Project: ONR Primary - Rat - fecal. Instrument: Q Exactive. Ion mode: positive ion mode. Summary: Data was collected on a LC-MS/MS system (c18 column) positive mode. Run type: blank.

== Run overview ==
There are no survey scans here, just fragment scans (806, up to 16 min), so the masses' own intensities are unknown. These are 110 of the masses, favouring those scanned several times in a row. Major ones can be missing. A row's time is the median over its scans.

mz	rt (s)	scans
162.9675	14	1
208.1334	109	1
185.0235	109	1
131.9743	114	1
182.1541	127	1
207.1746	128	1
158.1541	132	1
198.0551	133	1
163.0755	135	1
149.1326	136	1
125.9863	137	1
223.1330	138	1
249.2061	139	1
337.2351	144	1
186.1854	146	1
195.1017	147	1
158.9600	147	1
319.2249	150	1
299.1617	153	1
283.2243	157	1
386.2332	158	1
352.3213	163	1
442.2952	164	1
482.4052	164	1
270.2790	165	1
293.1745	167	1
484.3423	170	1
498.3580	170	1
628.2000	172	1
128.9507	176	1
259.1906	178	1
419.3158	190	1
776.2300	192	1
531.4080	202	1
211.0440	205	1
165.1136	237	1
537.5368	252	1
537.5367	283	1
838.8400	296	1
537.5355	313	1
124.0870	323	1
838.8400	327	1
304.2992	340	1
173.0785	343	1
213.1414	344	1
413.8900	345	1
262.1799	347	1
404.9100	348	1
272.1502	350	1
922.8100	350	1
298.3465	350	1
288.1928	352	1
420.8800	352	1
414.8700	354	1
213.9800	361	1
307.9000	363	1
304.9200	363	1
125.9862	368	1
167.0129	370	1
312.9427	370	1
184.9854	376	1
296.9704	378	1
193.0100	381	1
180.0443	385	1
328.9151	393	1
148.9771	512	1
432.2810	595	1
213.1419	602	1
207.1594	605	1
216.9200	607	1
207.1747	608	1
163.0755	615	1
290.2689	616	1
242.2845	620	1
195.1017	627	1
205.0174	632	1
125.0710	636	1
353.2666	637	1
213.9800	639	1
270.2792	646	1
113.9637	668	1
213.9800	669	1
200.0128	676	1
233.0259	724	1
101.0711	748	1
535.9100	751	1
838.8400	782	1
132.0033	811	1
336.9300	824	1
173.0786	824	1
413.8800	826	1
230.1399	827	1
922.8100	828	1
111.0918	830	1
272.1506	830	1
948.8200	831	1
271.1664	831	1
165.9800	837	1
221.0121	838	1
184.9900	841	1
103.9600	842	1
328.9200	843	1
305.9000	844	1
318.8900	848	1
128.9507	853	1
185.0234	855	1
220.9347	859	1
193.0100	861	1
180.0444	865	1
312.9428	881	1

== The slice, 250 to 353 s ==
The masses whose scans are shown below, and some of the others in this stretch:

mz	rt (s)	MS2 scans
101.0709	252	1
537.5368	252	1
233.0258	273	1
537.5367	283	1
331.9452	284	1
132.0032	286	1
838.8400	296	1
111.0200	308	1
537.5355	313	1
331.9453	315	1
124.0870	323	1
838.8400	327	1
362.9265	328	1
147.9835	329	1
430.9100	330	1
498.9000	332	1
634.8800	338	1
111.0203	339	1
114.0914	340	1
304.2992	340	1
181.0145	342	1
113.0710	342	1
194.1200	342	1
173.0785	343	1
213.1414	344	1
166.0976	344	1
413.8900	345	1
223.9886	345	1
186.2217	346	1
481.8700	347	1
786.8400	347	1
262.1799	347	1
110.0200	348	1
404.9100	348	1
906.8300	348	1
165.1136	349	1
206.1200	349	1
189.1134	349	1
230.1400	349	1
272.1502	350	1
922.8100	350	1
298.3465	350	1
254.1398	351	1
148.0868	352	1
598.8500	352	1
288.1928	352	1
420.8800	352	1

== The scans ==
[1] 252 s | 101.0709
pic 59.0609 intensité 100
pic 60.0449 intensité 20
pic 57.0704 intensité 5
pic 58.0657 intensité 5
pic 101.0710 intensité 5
Losses from the precursor: C2H2O to 59.0609. Fragments: 60.0449 C2H6NO+, 59.0609 C2H7N2+. Ion C4H9N2O+, likely [M+H]+ of C4H8N2O; structure open. Estimated probability 0.82. Likely class: Carboxylic acids and derivatives.
Ranked candidates for C4H8N2O [M+H]+:
- 10% N-(1-aminoethylidene)acetamide, CC(=O)N=C(C)N
- 5% N-(methyliminomethyl)acetamide, CN=CNC(C)=O
- 85% none of these

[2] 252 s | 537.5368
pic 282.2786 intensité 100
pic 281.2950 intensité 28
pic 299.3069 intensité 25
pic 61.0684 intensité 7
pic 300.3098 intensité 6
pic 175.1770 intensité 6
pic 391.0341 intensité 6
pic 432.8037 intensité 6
Peaks explained: 299.3069 C18H39N2O+, 282.2786 C18H36NO+, 281.2950 C18H37N2+. [M+H]+ of C34H68N2O2; a weak lead is N-[2-(hexadecanoylamino)ethyl]hexadecanamide, CCCCCCCCCCCCCCCC(=O)NCCNC(=O)CCCCCCCCCCCCCCC or something close to it. Estimated probability 0.51. Likely class: Fatty Acyls.
Ranked candidates for C34H68N2O2 [M+H]+:
- 42% N-[2-(hexadecanoylamino)ethyl]hexadecanamide, CCCCCCCCCCCCCCCC(=O)NCCNC(=O)CCCCCCCCCCCCCCC
- 4% 2-hexyl-N-[2-(2-hexyldecanoylamino)ethyl]decanamide, CCCCCCCCC(CCCCCC)C(=O)NCCNC(=O)C(CCCCCC)CCCCCCCC
- 54% none of these

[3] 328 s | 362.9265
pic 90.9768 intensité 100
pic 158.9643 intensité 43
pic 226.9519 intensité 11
Reads as salt cluster ion. Estimated probability 0.94.

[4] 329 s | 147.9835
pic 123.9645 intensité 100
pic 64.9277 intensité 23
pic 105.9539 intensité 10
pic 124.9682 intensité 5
Reads as inorganic or metal-containing ion. Estimated probability 0.80.

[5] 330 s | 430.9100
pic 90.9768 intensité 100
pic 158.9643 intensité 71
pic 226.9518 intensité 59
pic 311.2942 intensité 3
Reads as salt cluster ion. Estimated probability 0.80.

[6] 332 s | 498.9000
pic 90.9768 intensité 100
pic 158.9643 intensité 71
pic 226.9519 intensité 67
Reads as salt cluster ion. Estimated probability 0.96.

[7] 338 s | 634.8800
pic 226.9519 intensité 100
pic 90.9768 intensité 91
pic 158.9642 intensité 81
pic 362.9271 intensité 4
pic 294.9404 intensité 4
Reads as salt cluster ion. Estimated probability 0.80.

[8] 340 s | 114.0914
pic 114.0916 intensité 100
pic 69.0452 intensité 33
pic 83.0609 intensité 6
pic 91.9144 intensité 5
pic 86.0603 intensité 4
Losses from the precursor: C2H4 to 86.0603. Best ion formula, uncertain: C6H12NO+.

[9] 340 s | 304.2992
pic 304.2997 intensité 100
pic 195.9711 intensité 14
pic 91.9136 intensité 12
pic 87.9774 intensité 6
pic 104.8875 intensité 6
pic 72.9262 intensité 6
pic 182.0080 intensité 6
Best ion formula, uncertain: C21H38N+.

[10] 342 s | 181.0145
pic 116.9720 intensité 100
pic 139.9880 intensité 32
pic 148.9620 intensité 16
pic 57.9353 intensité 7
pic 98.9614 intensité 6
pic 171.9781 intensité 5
Reads as inorganic or metal-containing ion. Estimated probability 0.80.

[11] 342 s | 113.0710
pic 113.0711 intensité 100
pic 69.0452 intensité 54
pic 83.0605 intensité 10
Losses from the precursor: CH2O to 83.0605. Fragments: 83.0605 C4H7N2+, 69.0452 C3H5N2+. [M+H]+ of C5H8N2O; a weak lead is OCCn1ccnc1 or something close to it. Estimated probability 0.51.
Ranked candidates for C5H8N2O [M+H]+:
- 35% OCCn1ccnc1
- 65% none of these

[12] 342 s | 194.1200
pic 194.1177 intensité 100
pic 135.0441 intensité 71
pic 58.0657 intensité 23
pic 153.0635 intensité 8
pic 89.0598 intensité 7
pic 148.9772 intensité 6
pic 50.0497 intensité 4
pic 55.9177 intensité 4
Peaks explained: 135.0441 C8H7O2+, 58.0657 C3H8N+. Ion C11H16NO2+, likely [M+H]+ of C11H15NO2; structure open. Estimated probability 0.81.
Ranked candidates for C11H15NO2 [M+H]+:
- 20% Butyl 4-aminobenzoate, CCCCOC(=O)c1ccc(N)cc1
- 4% pentyl pyridine-4-carboxylate, CCCCCOC(=O)c1ccncc1
- 76% none of these

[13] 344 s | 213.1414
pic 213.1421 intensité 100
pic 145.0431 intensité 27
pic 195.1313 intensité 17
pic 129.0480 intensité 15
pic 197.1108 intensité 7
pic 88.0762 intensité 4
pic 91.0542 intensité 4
Losses from the precursor: H2O to 195.1313.

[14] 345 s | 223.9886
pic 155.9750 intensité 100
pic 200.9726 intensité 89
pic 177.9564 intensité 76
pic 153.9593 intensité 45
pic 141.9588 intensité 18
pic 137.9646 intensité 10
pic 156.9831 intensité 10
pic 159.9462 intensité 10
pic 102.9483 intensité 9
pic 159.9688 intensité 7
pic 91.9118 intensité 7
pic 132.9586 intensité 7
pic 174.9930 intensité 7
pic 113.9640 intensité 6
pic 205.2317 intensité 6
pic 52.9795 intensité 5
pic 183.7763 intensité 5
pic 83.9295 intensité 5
Reads as inorganic or metal-containing ion. Estimated probability 0.80.

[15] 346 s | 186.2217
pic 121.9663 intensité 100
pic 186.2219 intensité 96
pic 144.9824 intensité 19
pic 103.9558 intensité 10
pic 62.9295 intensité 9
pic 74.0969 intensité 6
Best ion formula, uncertain: C12H28N+. Much of the strong signal is not assigned to this ion.

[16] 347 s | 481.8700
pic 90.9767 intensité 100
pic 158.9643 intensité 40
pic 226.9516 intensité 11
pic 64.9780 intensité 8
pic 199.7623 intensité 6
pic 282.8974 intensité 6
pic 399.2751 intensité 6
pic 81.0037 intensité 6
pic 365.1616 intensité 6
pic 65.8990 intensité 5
Reads as inorganic or metal-containing ion. Estimated probability 0.80.

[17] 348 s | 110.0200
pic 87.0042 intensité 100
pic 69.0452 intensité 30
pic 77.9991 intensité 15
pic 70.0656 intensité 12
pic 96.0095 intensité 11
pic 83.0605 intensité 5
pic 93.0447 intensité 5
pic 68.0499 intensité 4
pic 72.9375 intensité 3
Not annotated.

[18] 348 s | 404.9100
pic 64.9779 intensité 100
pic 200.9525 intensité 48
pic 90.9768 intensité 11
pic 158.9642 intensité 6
Reads as inorganic or metal-containing ion. Estimated probability 0.80.

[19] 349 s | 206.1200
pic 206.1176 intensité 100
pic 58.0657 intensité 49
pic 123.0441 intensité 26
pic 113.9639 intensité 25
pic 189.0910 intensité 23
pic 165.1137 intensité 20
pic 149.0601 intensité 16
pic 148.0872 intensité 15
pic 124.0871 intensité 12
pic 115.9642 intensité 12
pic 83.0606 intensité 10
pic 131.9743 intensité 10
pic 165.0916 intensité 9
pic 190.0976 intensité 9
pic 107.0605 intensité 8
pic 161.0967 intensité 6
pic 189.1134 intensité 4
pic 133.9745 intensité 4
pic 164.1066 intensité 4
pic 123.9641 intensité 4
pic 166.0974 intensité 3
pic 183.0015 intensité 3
No confident match or formula.

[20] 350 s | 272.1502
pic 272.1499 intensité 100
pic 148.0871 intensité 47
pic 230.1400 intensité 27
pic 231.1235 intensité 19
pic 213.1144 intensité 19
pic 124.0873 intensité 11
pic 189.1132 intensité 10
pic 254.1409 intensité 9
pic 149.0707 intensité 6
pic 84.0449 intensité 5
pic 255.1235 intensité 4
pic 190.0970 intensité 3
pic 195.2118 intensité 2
Losses from the precursor: H2O to 254.1409, C2H2O to 230.1400. Best ion formula, uncertain: C14H18N5O+. This ion alone may not settle the call. Estimated probability 0.88.

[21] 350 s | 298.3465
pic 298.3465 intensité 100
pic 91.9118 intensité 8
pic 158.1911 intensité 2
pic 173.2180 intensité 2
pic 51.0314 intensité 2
Ion formula C20H44N+; adduct and structure open.

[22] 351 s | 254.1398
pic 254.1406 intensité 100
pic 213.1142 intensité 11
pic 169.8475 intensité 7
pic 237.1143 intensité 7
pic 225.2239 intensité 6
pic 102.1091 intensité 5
Losses from the precursor: NH3 to 237.1143. Fragment formulas: 237.1143 C14H13N4+, 213.1142 C12H13N4+. Ion formula C14H16N5+; adduct and structure open.

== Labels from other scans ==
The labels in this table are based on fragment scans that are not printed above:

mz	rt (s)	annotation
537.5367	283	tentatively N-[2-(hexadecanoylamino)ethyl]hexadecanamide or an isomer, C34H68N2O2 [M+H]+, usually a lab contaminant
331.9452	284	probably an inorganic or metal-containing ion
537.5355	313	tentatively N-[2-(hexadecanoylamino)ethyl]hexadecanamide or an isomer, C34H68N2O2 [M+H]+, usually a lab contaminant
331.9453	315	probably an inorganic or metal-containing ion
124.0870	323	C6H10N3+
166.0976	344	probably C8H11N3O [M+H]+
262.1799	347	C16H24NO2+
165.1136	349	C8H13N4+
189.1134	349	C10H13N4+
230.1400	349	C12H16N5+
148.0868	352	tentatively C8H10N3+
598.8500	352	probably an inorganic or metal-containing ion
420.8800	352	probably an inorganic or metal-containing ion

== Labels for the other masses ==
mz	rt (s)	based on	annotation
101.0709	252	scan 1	probably C4H8N2O [M+H]+
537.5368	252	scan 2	tentatively N-[2-(hexadecanoylamino)ethyl]hexadecanamide or an isomer, C34H68N2O2 [M+H]+, usually a lab contaminant
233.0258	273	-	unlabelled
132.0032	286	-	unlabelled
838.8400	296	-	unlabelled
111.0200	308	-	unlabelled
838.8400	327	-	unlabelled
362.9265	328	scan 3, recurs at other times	probably a salt cluster ion (perhaps background, or a peak's tail)
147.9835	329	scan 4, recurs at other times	probably an inorganic or metal-containing ion (perhaps background, or a peak's tail)
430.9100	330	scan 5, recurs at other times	probably a salt cluster ion (perhaps background, or a peak's tail)
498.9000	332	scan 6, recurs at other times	probably a salt cluster ion (perhaps background, or a peak's tail)
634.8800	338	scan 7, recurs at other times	probably a salt cluster ion (perhaps background, or a peak's tail)
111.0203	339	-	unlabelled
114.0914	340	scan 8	tentatively C6H12NO+
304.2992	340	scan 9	tentatively C21H38N+
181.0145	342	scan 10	probably an inorganic or metal-containing ion
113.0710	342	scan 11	tentatively OCCn1ccnc1 or an isomer, C5H8N2O [M+H]+
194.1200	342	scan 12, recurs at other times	probably C11H15NO2 [M+H]+ (perhaps background, or a peak's tail)
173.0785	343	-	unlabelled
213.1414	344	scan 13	unlabelled
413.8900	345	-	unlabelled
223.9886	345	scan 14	probably an inorganic or metal-containing ion
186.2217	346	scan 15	tentatively C12H28N+ (the spectrum may be mixed)
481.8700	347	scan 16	probably an inorganic or metal-containing ion
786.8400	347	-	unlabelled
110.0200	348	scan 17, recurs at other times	unlabelled (perhaps background, or a peak's tail)
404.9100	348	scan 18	probably an inorganic or metal-containing ion
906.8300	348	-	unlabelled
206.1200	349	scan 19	unlabelled
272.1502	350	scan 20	tentatively C14H18N5O+
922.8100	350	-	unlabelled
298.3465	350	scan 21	probably C20H44N+
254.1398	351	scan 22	probably C14H16N5+
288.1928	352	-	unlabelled